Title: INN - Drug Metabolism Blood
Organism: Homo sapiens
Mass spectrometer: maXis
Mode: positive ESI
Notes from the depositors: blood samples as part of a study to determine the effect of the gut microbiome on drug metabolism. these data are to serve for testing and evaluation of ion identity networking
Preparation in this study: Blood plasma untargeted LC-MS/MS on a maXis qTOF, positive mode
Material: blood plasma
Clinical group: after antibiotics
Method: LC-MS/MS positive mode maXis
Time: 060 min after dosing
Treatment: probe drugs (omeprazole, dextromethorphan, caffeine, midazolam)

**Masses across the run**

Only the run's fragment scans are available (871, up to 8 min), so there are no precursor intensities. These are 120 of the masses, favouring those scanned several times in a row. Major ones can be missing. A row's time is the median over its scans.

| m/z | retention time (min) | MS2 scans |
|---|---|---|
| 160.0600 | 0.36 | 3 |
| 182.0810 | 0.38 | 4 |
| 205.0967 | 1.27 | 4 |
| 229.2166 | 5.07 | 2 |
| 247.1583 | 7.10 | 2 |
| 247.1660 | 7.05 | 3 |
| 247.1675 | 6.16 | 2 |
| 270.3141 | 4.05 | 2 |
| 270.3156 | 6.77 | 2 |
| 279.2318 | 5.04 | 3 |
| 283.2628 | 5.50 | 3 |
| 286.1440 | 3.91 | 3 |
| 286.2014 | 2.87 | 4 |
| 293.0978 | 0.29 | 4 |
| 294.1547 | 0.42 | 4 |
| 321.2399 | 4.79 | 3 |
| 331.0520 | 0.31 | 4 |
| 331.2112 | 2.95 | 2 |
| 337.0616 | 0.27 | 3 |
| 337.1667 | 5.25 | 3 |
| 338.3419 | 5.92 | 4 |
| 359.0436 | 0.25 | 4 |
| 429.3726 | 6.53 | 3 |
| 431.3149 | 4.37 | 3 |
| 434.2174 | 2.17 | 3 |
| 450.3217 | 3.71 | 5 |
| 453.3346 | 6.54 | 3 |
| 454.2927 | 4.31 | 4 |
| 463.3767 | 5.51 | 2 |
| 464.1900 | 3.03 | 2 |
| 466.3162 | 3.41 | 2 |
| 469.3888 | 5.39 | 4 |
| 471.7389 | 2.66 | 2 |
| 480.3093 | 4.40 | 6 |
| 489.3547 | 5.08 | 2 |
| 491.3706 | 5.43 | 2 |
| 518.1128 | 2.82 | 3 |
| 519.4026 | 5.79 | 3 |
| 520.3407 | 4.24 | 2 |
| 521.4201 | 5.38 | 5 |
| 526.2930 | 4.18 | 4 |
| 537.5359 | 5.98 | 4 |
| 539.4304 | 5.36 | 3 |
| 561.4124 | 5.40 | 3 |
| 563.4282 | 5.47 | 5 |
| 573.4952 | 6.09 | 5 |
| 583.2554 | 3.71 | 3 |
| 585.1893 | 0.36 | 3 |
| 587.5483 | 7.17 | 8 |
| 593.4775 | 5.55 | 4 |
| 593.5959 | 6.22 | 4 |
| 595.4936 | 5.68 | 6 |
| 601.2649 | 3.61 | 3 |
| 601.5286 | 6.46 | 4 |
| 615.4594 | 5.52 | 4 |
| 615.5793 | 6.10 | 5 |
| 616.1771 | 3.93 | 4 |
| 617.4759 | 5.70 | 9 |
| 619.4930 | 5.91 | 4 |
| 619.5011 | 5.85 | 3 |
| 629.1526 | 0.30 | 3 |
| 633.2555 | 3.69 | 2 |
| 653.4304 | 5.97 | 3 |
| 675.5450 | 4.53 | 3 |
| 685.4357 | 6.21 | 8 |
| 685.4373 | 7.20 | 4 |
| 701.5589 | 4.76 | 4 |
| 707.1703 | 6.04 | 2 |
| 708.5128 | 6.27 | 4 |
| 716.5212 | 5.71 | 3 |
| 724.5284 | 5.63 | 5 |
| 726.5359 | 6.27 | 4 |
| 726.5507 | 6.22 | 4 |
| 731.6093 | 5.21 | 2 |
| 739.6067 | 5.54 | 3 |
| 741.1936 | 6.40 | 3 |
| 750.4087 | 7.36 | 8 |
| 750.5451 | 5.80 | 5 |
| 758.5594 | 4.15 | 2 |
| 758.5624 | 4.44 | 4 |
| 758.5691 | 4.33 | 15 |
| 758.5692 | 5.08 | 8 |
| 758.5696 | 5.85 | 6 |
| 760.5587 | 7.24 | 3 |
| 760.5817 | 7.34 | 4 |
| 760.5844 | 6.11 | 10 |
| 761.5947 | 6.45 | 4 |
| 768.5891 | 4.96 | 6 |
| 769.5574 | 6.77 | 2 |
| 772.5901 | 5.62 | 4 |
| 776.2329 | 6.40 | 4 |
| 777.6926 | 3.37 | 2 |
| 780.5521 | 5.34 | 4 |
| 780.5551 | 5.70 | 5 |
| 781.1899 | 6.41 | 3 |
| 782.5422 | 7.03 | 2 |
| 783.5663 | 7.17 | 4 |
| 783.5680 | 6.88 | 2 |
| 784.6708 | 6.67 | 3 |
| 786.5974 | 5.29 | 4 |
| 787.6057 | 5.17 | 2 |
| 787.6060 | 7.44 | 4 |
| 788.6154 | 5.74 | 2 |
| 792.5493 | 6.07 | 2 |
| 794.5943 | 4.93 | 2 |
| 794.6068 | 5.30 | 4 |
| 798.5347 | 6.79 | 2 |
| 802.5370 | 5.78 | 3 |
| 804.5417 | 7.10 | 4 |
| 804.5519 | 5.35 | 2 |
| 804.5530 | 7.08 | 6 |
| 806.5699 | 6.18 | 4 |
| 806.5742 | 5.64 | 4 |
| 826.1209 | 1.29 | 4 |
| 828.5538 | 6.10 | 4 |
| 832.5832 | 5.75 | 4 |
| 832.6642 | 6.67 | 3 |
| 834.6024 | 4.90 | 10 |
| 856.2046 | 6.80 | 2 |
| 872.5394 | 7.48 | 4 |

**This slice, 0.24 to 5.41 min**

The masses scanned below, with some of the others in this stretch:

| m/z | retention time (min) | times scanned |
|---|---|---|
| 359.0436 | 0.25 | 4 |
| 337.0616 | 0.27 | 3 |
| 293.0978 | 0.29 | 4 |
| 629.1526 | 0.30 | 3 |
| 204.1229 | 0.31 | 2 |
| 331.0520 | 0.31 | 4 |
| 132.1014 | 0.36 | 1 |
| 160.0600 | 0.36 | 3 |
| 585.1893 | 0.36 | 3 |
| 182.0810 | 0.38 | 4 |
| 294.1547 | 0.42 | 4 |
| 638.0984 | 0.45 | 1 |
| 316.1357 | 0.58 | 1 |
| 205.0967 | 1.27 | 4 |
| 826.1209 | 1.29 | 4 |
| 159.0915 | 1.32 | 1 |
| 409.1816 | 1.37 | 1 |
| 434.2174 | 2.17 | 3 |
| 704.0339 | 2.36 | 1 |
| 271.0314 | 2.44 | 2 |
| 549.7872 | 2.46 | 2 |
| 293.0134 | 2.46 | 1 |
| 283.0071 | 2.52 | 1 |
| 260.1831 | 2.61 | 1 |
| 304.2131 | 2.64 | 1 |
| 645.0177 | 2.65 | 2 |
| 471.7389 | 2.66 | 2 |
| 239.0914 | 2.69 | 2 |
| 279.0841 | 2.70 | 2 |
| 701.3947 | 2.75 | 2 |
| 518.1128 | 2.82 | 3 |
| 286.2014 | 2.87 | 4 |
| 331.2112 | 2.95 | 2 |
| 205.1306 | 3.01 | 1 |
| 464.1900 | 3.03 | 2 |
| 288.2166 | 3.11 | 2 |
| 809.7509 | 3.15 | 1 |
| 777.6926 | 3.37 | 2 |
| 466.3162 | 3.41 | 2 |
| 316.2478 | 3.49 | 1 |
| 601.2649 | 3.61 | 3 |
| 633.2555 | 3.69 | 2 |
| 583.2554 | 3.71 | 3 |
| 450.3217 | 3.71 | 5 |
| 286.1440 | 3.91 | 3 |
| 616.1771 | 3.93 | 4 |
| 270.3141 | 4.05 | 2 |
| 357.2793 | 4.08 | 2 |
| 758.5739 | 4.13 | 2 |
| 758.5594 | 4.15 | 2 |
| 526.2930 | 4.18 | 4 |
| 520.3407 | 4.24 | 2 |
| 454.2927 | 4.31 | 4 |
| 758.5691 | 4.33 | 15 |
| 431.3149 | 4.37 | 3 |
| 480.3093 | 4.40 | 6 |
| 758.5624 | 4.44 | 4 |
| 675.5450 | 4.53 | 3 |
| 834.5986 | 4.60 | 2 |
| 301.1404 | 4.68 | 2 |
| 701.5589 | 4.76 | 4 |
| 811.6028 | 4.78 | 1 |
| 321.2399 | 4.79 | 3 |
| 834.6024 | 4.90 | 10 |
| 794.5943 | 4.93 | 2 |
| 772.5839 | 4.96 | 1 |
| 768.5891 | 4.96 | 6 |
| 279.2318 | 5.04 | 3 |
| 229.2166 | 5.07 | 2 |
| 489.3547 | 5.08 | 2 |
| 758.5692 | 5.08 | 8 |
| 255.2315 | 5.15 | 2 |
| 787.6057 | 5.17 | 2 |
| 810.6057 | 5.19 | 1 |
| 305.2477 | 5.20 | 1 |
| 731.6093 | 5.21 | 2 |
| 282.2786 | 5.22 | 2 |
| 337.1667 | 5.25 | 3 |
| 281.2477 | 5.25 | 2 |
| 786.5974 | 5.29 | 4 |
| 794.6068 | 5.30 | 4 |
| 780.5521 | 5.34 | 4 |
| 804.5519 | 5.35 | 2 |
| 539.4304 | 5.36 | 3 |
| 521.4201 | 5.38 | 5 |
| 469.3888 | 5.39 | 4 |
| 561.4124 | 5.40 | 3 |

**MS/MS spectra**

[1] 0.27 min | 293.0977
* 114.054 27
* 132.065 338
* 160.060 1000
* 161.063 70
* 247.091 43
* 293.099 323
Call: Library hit: EDTA; C10H16N2O8; [M+H]+; O=C(O)CN(CCN(CC(=O)O)CC(=O)O)CC(=O)O. Stereochemistry is not determined.
Annotated peaks:
114.054 C5H8NO2+
132.065 C5H10NO3+
160.060 C6H10NO4+ (piece *CCN(CC(=O)O)CC(=O)O)
247.091 C9H15N2O6+
293.099 precursor

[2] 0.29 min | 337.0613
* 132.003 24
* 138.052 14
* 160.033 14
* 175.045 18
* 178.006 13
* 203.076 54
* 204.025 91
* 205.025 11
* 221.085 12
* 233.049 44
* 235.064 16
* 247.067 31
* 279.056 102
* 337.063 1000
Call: Comes out with scan 1, and the two masses fit one molecule, C10H16N2O8, as [M+H]+ there and [M+2Na-H]+ here. From this scan alone: Formula candidates: C13H13N4O5S+, score 0.15.

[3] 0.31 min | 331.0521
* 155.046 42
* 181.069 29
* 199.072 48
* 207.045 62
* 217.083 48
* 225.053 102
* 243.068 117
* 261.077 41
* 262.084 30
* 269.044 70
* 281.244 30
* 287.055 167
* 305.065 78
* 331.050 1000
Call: Comes out with scan 1, and the two masses fit one molecule, C10H16N2O8, as [M+H]+ there and [M+K]+ here. The ion is then C10H16KN2O8+.

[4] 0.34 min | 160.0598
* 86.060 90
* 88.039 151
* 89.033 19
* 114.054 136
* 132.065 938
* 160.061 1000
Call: Best ion formula, uncertain: C6H10NO4+. A better scan would help confirm this. (p = 0.66).
Annotated peaks:
86.060 C4H8NO+
88.039 C3H6NO2+
114.054 C5H8NO2+
132.065 C5H10NO3+
160.061 precursor

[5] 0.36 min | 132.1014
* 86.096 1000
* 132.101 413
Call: Likely formula C6H13NO2 ([M+H]+, ion C6H14NO2+). (p = 0.79). Likely class: Carboxylic acids and derivatives.
Annotated peaks:
86.096 C5H12N+
132.101 precursor

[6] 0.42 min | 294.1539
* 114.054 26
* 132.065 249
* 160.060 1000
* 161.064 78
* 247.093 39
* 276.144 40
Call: Likely formula C12H23NO7 ([M+H]+, ion C12H24NO7+). (p = 0.77).
Annotated peaks:
132.065 C5H10NO3+
160.060 C6H10NO4+
276.144 C12H22NO6+

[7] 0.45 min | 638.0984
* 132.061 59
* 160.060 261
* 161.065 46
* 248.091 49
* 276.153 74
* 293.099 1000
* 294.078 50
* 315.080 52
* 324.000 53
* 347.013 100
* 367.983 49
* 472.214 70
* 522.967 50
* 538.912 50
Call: Formula candidates: C30H24NO13S+, score 0.11.

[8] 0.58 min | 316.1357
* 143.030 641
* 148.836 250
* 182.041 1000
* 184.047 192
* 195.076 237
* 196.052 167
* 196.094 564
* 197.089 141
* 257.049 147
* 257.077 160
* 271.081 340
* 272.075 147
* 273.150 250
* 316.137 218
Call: Best ion formula, uncertain: C12H23NNaO7+. A better scan would help confirm this. (p = 0.82).
Annotated peaks:
143.030 C4H8NaO4+
182.041 C6H9NNaO4+
196.094 C8H15NNaO3+
271.081 C10H16NaO7+
272.075 C9H15NNaO7+
316.137 precursor

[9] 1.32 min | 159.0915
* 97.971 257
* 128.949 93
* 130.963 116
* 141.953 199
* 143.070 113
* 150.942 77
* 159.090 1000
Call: Best ion formula, uncertain: C10H11N2+. A better scan would help confirm this.

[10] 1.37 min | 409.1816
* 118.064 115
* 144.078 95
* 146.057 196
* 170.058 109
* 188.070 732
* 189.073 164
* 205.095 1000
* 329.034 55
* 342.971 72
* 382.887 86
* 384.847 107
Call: Ion formula C22H25N4O4+; adduct and structure open. (p = 0.99). Likely class: Indoles and derivatives.
Annotated peaks:
118.064 C8H8N+
144.078 C5H10N3O2+
146.057 C4H8N3O3+
188.070 C11H10NO2+
205.095 C6H13N4O4+

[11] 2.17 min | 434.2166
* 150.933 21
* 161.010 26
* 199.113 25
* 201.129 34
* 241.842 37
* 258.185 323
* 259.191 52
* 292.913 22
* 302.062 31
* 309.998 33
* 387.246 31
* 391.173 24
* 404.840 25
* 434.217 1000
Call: Best ion formula, uncertain: C23H32NO7+. A better scan would help confirm this. (p = 0.74).
Candidates for C23H31NO7 [M+H]+, with the chance of each:
dextrorphan O-glucuronide, CN1CCC23CCCCC2C1Cc1ccc(OC2OC(C(=O)O)C(O)C(O)C2O)cc13, p=24%
CN1CCC23CCC1CC2CCc1ccc(OC2OC(C(=O)O)C(O)C(O)C2O)cc13, p=3%
something else, p=73%
Annotated peaks:
199.113 C14H15O+
201.129 C14H17O+
258.185 C17H24NO+
391.173 C21H27O7+
434.217 precursor

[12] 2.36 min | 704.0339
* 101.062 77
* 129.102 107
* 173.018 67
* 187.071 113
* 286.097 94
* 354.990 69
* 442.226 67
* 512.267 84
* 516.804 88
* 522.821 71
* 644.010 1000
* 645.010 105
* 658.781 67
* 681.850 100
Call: Formula C18H20F3N3O21S ([M+H]+), rings plus double bonds: 9. No structure assigned.
Annotated peaks:
129.102 C6H13N2O+
644.010 C16H17F3N3O19S+

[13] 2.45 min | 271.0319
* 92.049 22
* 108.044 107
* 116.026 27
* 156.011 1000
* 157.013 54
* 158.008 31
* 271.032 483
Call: sulfamethizole, C9H10N4O2S2, [M+H]+, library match (level 2). SMILES Cc1nnc(NS(=O)(=O)c2ccc(N)cc2)s1 Regioisomers cannot be ruled out by MS2. (Benzenoids / Benzene and substituted derivatives).
Annotated peaks:
92.049 C6H6N+ (piece *c1ccc(N)cc1)
108.044 C6H6NO+
156.011 C6H6NO2S+ (piece *S(=O)(=O)c1ccc(N)cc1)
158.008 C6H8NS2+
271.032 precursor

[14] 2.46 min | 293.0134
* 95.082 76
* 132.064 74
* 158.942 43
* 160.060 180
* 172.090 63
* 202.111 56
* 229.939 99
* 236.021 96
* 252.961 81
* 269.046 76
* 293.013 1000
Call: Comes out with scan 13, and the two masses fit one molecule, C9H10N4O2S2, as [M+H]+ there and [M+Na]+ here. The ion is then C9H10N4NaO2S2+.

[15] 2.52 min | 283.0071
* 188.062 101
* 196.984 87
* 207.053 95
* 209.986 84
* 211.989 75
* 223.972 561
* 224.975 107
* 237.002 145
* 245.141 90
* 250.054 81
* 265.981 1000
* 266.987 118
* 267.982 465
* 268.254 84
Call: Best ion formula, uncertain: C11H12BrN2O2+. (p = 0.68).
Candidates for C11H11BrN2O2 [M+H]+, with the chance of each:
5-Bromo-tryptophan, NC(Cc1c[nH]c2ccc(Br)cc12)C(=O)O, p=11%
2-amino-3-(6-bromo-1H-indol-3-yl)propanoic acid, NC(Cc1c[nH]c2cc(Br)ccc12)C(=O)O, p=4%
something else, p=85%
Annotated peaks:
223.972 C9H7BrNO+
237.002 C10H10BrN2+
265.981 C11H9BrNO2+

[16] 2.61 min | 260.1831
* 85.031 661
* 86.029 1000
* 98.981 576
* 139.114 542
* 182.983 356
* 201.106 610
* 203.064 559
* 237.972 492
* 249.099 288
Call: Ion formula C13H26NO4+; adduct and structure open. A better scan would help confirm this.

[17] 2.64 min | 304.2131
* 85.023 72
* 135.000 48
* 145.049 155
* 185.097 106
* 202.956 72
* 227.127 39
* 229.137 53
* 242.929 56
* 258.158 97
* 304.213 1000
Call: Ion formula C15H30NO5+; adduct and structure open. A better scan would help confirm this.

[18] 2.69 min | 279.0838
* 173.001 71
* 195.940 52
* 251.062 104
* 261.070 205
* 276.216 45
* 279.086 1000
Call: Best ion formula, uncertain: C12H16NaO6+. A better scan would help confirm this.

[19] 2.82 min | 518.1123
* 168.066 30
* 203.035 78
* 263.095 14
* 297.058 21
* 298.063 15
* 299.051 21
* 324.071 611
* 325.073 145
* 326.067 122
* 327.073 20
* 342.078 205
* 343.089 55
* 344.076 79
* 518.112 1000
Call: [M+H]+ of C24H21ClFN3O7; a weak lead is 1-hydroxymidazolam beta-glucuronide, O=C(O)C1OC(OCc2ncc3n2-c2ccc(Cl)cc2C(c2ccccc2F)=NC3)C(O)C(O)C1O or something close to it. (p = 0.66).
Annotated peaks:
324.071 C18H12ClFN3+
518.112 precursor

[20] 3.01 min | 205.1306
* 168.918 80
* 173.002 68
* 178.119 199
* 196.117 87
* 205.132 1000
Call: Ion formula C10H18N2NaO+; adduct and structure open. A better scan would help confirm this.

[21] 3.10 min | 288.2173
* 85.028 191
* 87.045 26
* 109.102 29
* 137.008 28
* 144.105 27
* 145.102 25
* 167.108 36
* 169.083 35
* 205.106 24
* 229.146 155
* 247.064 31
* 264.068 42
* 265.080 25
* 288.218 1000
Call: Ion formula C15H30NO4+; adduct and structure open. (p = 0.97). Likely class: Fatty Acyls.
Annotated peaks:
85.028 C4H5O2+
87.045 C4H7O2+
109.102 C8H13+
145.102 C11H13+
229.146 C12H21O4+
288.218 precursor

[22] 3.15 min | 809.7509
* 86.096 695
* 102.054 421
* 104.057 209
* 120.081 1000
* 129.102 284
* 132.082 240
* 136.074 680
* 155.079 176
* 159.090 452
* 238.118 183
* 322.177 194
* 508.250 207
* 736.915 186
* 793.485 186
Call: Low-mass fragments fit 102.054 C4H8NO2+, 86.096 C5H12N+. Often a marker: 86.096 (leucine or isoleucine immonium); isomers are possible.

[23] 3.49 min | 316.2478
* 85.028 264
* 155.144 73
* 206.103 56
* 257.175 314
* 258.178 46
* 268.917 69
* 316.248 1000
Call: Ion formula C17H34NO4+; adduct and structure open. (p = 1.00). Likely class: Fatty Acyls.
Annotated peaks:
85.028 C4H5O2+
155.144 C10H19O+
257.175 C14H25O4+
316.248 precursor

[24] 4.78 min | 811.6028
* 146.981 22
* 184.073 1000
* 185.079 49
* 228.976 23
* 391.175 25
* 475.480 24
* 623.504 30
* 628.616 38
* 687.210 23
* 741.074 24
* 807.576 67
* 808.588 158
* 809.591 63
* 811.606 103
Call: Probably PC 38:4, C46H84NO8P, as [M+H]+. The selected precursor is its M+1 isotope peak. (p = 0.80)

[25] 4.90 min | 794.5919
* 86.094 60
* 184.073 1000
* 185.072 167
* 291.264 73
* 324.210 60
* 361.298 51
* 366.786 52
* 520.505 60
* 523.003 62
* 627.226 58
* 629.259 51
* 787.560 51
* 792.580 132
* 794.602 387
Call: Probably PC 34:0;O2, C42H84NO10P, as [M+H]+. (p = 0.75)

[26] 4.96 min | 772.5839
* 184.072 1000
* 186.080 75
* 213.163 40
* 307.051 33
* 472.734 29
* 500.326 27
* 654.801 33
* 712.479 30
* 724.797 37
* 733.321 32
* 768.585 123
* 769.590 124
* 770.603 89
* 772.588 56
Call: Best ion formula, uncertain: C43H83NO8P+. (p = 0.75) Likely class: Glycerophospholipids.

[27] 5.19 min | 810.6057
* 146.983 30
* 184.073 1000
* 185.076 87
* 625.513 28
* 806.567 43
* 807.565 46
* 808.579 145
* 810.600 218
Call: Likely formula C46H84NO8P ([M+H]+, ion C46H85NO8P+). (p = 0.98) Likely class: Glycerophospholipids.

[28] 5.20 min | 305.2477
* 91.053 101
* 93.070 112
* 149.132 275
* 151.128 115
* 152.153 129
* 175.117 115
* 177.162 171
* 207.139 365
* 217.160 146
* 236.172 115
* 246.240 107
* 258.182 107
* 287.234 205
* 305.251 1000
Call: Ion formula C20H33O2+; adduct and structure open. (p = 1.00).
Annotated peaks:
91.053 C7H7+
93.070 C7H9+
149.132 C11H17+
177.162 C13H21+
207.139 C13H19O2+
217.160 C15H21O+
287.234 C20H31O+
305.251 precursor

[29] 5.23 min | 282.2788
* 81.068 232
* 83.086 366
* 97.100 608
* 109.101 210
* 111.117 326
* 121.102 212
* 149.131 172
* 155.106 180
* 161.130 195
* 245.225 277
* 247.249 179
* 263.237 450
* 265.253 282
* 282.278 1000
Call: Ion formula C18H36NO+; adduct and structure open. (p = 0.98).
Annotated peaks:
81.068 C6H9+
83.086 C6H11+
97.100 C7H13+
109.101 C8H13+
111.117 C8H15+
121.102 C9H13+
149.131 C11H17+
265.253 C18H33O+
282.278 precursor

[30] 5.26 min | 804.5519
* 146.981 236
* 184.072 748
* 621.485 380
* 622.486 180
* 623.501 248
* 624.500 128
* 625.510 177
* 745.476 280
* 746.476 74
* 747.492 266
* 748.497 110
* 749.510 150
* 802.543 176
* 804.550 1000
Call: Ion formula C44H80NNaO8P+; adduct and structure open. (p = 0.98). Likely class: Glycerophospholipids.
Annotated peaks:
146.981 C2H5NaO4P+
745.476 C41H71NaO8P+
746.476 C40H70NNaO8P+
747.492 C41H73NaO8P+
804.550 precursor

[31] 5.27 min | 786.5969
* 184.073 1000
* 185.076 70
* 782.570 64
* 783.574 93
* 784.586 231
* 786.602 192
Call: Lipid: PC 36:2 (C44H84NO8P, [M+H]+). Only the total of carbons and double bonds is known.

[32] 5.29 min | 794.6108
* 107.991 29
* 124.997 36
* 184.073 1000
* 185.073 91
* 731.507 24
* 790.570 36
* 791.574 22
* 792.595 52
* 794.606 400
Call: [M+H]+ of PC O-38:5, C46H84NO7P (rule-based lipid annotation).

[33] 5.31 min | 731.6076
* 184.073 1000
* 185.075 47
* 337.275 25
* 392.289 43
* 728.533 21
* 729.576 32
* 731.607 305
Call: SM 36:1;O2, C41H83N2O6P, [M+H]+; sphingomyelin by its class-specific fragments. Sum composition; the individual chains are not resolved.

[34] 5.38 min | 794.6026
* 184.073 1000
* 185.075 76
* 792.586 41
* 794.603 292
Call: Level 3: PC O-38:5 | C46H84NO7P | [M+H]+. Sum composition; the individual chains are not resolved.

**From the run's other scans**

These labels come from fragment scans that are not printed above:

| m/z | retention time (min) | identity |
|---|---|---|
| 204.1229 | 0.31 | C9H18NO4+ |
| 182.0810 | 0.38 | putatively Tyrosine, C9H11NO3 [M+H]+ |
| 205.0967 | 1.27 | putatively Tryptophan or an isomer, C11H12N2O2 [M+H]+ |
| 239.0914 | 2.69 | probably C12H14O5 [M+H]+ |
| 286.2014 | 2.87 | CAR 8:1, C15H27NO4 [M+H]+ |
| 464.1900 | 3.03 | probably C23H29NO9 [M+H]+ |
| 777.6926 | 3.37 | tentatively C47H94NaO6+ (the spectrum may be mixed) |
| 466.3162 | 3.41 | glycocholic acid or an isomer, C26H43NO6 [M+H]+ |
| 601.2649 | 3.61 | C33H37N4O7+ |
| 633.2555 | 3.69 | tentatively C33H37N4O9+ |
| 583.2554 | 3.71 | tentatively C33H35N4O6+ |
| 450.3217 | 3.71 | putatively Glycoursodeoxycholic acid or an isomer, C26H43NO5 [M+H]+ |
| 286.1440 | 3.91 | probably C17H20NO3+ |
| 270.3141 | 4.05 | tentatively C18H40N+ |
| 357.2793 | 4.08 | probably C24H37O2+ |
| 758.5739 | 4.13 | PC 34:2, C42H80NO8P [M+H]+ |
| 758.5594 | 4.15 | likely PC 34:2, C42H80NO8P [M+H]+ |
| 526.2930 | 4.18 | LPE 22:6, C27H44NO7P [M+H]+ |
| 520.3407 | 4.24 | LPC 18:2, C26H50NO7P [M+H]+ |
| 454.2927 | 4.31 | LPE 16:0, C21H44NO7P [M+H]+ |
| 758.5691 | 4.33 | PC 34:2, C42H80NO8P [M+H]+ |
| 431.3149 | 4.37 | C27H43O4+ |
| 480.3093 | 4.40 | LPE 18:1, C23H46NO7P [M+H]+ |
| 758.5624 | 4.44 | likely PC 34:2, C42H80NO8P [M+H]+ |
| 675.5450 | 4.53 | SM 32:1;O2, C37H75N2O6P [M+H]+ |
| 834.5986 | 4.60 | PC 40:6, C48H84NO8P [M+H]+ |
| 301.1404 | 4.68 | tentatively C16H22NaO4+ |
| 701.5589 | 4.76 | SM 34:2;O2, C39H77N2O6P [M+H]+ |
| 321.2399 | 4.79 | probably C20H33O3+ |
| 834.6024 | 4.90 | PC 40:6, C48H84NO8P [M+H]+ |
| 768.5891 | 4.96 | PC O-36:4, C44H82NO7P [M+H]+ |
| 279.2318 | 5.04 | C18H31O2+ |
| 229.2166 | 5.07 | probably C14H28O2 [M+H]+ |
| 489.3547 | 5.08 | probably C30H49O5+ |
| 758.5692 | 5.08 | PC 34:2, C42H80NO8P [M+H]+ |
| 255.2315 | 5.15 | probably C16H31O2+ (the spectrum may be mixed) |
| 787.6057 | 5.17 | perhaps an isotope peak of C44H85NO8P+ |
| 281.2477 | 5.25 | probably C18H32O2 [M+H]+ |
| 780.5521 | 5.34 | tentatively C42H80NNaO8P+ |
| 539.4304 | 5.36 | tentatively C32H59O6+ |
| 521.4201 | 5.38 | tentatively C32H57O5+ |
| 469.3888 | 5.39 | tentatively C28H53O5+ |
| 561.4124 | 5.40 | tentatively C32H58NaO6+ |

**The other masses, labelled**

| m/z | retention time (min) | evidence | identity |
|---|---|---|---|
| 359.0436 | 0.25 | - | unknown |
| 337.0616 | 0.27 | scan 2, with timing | probably [M+2Na-H]+ of the molecule that gives 293.0978 (putatively EDTA), usually a lab contaminant |
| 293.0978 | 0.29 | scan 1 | putatively EDTA, C10H16N2O8 [M+H]+, usually a lab contaminant |
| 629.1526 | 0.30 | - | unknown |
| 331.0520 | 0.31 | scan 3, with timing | probably [M+K]+ of the molecule that gives 293.0978 (putatively EDTA), usually a lab contaminant |
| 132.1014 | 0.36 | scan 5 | probably C6H13NO2 [M+H]+ |
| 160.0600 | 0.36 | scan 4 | tentatively C6H10NO4+ |
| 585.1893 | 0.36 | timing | probably [2M+H]+ of the molecule that gives 293.0978 (putatively EDTA), usually a lab contaminant |
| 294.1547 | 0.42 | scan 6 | probably C12H23NO7 [M+H]+ |
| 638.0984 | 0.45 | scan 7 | unknown |
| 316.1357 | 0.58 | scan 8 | tentatively C12H23NNaO7+ |
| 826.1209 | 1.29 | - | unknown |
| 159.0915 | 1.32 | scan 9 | tentatively C10H11N2+ |
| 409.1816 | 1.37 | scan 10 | C22H25N4O4+ |
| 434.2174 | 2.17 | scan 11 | tentatively C23H32NO7+ |
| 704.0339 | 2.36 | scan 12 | probably C18H20F3N3O21S [M+H]+ |
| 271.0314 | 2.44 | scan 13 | putatively sulfamethizole, C9H10N4O2S2 [M+H]+, often an added standard |
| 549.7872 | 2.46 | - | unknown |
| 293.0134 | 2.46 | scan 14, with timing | probably [M+Na]+ of the molecule that gives 271.0314 (putatively sulfamethizole), often an added standard |
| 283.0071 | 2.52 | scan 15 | tentatively C11H12BrN2O2+ |
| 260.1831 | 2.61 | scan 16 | probably C13H26NO4+ |
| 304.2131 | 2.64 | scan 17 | probably C15H30NO5+ |
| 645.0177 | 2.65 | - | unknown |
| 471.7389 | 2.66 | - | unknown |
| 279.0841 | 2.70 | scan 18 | tentatively C12H16NaO6+ |
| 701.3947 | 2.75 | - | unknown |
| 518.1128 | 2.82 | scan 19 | tentatively 1-hydroxymidazolam beta-glucuronide or an isomer, C24H21ClFN3O7 [M+H]+ |
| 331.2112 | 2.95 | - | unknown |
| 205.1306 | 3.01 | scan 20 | probably C10H18N2NaO+ |
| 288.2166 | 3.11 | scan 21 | C15H30NO4+ |
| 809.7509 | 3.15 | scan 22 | unknown |
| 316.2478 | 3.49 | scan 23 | C17H34NO4+ |
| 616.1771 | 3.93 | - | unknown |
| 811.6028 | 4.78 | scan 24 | perhaps an isotope peak of C46H85NO8P+ |
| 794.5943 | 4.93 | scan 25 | likely PC 34:0;O2, C42H84NO10P [M+H]+ |
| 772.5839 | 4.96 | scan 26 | tentatively C43H83NO8P+ |
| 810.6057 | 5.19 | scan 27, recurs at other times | probably C46H84NO8P [M+H]+ (perhaps background, or a peak's tail) |
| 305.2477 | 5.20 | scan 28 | C20H33O2+ |
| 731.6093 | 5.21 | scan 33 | SM 36:1;O2, C41H83N2O6P [M+H]+ |
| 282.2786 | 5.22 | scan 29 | C18H36NO+ |
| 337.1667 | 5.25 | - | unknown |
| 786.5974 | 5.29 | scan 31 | PC 36:2, C44H84NO8P [M+H]+ |
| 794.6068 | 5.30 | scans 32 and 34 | PC O-38:5, C46H84NO7P [M+H]+ |
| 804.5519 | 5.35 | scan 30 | C44H80NNaO8P+ |

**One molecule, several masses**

- At 0.29 min, 4 masses probably come from one molecule, putatively EDTA (C10H16N2O8), usually a lab contaminant: 293.0978 [M+H]+, 331.0520 [M+K]+, 337.0616 [M+2Na-H]+ and 585.1893 [2M+H]+.
- At 2.44 min, 2 masses probably come from one molecule, putatively sulfamethizole (C9H10N4O2S2), often an added standard: 271.0314 [M+H]+ and 293.0134 [M+Na]+.